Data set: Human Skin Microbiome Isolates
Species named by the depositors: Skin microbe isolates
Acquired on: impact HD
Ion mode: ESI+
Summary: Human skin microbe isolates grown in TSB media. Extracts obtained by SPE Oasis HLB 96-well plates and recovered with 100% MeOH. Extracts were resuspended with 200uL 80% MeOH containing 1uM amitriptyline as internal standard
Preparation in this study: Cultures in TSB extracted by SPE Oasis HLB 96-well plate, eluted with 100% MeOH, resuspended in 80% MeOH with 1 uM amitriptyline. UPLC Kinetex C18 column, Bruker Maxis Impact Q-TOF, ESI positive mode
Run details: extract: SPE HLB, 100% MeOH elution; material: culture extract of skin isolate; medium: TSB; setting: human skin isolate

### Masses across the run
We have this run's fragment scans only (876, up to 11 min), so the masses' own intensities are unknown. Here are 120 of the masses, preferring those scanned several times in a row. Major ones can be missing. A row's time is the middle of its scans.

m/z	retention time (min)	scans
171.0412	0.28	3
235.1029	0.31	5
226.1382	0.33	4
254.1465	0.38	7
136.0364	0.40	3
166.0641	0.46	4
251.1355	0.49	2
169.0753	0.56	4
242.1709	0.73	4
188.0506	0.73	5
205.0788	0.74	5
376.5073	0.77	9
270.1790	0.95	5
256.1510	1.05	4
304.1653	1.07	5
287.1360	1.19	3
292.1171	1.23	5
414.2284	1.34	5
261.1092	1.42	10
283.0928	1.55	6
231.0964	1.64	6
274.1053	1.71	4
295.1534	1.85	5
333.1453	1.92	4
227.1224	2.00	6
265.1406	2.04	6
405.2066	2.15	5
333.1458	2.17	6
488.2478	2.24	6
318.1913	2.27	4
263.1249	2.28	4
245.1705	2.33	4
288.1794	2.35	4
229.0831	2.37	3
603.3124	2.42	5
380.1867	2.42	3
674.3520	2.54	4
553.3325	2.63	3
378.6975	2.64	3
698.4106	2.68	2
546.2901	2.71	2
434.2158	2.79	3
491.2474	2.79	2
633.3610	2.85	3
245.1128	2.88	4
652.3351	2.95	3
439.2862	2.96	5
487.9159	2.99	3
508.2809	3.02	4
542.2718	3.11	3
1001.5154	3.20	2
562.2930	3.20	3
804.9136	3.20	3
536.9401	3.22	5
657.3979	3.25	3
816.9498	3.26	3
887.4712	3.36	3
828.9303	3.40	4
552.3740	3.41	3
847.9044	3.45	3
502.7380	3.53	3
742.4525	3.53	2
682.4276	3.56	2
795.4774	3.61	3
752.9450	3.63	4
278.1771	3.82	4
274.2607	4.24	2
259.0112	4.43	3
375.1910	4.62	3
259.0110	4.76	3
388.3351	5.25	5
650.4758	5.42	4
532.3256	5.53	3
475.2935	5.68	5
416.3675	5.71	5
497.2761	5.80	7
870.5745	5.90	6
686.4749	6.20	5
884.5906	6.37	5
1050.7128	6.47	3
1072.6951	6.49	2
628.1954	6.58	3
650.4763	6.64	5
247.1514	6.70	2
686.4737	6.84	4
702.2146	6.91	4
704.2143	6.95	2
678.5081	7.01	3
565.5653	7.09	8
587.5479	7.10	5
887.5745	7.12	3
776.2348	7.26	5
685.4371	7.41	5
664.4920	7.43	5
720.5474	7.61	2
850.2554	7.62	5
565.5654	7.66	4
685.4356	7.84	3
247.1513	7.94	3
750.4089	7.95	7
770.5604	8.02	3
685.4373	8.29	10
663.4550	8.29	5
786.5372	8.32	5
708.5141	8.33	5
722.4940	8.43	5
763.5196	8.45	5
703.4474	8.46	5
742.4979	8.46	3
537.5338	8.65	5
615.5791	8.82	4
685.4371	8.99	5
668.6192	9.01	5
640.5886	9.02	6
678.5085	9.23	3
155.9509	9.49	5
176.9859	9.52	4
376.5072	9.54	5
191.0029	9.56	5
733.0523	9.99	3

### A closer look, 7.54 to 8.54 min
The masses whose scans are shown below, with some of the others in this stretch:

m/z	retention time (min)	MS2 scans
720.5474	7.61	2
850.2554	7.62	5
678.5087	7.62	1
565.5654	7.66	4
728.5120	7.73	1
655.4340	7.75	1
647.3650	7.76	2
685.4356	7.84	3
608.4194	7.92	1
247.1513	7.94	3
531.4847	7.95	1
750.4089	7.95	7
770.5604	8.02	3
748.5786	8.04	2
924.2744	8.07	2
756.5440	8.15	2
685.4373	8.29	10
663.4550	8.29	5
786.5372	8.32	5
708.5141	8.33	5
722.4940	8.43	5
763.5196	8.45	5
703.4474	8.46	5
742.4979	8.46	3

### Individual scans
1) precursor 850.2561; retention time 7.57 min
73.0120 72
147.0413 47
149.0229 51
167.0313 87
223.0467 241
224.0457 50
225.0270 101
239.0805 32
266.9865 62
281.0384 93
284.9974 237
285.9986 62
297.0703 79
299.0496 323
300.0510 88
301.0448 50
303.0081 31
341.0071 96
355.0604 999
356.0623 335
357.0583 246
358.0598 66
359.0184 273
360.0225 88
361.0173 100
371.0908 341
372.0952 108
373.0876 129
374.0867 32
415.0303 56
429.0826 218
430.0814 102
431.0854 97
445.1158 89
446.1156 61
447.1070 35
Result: Ion formula probably C42H44NO18+. Another ion of the same compound would help confirm this.
Annotated peaks: 149.0229 = C8H5O3+; 223.0467 = C10H9NO5+•; 225.0270 = C9H7NO6+•; 371.0908 = C23H15O5+; 415.0303 = C19H11O11+; 429.0826 = C21H17O10+; 430.0814 = C13H20NO15+

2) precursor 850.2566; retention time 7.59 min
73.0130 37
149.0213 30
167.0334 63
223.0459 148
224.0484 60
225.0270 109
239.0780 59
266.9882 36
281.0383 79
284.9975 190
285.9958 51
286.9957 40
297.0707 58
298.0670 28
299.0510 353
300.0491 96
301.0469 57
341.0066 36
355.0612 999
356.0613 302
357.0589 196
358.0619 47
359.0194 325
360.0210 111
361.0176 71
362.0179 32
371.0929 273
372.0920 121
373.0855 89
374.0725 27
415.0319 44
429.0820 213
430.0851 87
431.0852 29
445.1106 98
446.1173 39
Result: Ion formula probably C42H44NO18+. Another ion of the same compound would help confirm this.
Annotated peaks: 167.0334 = C8H7O4+; 225.0270 = C9H7NO6+•; 356.0613 = C14H14NO10+; 372.0920 = C15H18NO10+; 429.0820 = C21H17O10+

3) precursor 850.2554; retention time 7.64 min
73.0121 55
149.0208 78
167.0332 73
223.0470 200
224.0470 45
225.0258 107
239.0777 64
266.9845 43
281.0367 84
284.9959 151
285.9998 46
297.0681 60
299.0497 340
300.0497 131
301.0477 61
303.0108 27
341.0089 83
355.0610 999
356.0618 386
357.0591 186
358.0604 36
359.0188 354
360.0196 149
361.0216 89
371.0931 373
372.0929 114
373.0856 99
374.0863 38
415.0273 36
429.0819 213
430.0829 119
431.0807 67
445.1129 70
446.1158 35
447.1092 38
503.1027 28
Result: Ion formula probably C42H44NO18+. Another ion of the same compound would help confirm this.
Annotated peaks: 167.0332 = C8H7O4+; 223.0470 = C10H9NO5+•; 225.0258 = C9H7NO6+•; 284.9959 = C6H7NO12+•; 300.0497 = C15H10NO6+; 372.0929 = C15H18NO10+; 429.0819 = C21H17O10+; 430.0829 = C13H20NO15+; 431.0807 = C17H19O13+; 445.1129 = C22H21O10+

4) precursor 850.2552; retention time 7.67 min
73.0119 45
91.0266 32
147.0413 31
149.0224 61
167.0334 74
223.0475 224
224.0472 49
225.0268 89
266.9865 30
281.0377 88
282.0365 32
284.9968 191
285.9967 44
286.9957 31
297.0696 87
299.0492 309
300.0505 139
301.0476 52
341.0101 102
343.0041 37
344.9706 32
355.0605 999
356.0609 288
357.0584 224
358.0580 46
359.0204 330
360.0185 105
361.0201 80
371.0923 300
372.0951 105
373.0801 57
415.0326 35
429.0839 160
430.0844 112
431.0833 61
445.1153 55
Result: Ion formula probably C42H44NO18+. Another ion of the same compound would help confirm this.
Annotated peaks: 149.0224 = C8H5O3+; 167.0334 = C8H7O4+; 223.0475 = C10H9NO5+•; 284.9968 = C6H7NO12+•; 360.0185 = C12H10NO12+; 361.0201 = C16H9O10+; 371.0923 = C23H15O5+; 429.0839 = C24H15NO7+•; 431.0833 = C17H19O13+

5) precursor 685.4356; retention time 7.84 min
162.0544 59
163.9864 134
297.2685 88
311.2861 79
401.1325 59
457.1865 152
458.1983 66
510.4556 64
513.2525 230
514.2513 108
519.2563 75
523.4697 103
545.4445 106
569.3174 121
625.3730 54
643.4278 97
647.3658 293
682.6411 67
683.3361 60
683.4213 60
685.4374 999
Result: Ion formula probably C42H63NaO4P+. Another ion of the same compound would help confirm this.

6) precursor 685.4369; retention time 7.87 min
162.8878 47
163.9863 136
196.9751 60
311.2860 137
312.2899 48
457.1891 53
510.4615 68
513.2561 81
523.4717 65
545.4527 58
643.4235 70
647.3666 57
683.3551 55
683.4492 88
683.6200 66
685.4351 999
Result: The ion is C42H63NaO4P+. Another ion of the same compound would help confirm this.

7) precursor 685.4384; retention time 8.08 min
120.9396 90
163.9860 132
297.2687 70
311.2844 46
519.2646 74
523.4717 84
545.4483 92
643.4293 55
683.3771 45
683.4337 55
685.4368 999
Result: Ion formula probably C42H63NaO4P+. Another ion of the same compound would help confirm this.

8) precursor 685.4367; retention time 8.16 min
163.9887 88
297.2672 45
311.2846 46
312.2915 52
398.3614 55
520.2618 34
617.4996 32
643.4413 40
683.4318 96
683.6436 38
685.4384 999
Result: The ion is C42H63NaO4P+. Another ion of the same compound would help confirm this.

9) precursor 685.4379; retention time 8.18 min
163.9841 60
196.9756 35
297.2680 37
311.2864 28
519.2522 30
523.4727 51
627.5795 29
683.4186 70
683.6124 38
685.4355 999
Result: Ion formula probably C42H63NaO4P+. Another ion of the same compound would help confirm this.

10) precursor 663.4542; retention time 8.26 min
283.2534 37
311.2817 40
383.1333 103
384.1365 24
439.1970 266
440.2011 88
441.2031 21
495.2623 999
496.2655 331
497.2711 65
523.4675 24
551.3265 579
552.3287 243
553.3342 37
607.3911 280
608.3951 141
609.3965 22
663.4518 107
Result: The ion is C42H64O4P+. A better scan would help confirm this.

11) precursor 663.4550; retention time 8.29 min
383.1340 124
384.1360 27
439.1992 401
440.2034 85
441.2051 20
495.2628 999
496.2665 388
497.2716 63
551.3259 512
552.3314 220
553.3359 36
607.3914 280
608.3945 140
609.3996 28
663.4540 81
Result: The ion is C42H64O4P+. A better scan would help confirm this.

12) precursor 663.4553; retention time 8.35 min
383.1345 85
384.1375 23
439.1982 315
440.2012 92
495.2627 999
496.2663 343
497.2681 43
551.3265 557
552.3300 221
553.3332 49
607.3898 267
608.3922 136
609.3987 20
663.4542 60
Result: The ion is C42H64O4P+. A better scan would help confirm this.

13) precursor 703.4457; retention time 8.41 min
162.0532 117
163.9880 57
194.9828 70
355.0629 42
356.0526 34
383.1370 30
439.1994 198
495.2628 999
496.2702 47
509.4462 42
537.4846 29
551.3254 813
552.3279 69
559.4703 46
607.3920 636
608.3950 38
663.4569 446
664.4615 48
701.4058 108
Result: Ion formula probably C42H65NaO5P+.
Annotated peaks: 439.1994 = C24H33NaO4P+; 495.2628 = C28H41NaO4P+; 551.3254 = C32H49NaO4P+; 607.3920 = C38H56O4P+

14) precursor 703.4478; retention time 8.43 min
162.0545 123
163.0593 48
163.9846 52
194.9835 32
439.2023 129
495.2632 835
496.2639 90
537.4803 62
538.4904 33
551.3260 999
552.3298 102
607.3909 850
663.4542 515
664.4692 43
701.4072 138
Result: Ion formula probably C42H65NaO5P+.
Annotated peaks: 495.2632 = C28H41NaO4P+; 551.3260 = C32H49NaO4P+; 607.3909 = C38H56O4P+; 663.4542 = C42H64O4P+

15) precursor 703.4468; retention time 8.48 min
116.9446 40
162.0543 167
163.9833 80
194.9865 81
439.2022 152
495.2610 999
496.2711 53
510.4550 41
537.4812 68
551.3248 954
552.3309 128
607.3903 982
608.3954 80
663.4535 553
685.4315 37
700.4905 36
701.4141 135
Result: Ion formula probably C42H65NaO5P+.
Annotated peaks: 551.3248 = C32H49NaO4P+

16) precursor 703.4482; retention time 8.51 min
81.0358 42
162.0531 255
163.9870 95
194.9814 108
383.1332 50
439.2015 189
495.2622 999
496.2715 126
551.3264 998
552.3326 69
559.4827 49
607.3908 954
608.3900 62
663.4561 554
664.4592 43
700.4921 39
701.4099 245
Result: Ion formula probably C42H65NaO5P+.
Annotated peaks: 194.9814 = C6H5NaO4P+; 439.2015 = C24H33NaO4P+; 495.2622 = C28H41NaO4P+; 496.2715 = C28H42NaO4P+•; 551.3264 = C32H49NaO4P+

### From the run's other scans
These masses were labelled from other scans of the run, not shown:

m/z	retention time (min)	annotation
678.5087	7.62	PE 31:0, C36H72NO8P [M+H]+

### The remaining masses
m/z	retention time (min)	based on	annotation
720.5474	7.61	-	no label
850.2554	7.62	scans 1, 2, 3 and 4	tentatively C42H44NO18+
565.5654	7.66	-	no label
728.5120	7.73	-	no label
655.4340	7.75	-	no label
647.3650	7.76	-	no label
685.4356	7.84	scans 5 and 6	tentatively C42H63NaO4P+
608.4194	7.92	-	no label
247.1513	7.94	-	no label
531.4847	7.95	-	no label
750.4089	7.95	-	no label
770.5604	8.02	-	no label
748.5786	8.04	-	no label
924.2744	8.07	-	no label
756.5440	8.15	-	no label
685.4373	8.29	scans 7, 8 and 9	tentatively C42H63NaO4P+
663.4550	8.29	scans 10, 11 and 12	probably C42H64O4P+
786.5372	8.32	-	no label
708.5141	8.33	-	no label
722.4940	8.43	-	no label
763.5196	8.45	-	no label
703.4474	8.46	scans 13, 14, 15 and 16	tentatively C42H65NaO5P+
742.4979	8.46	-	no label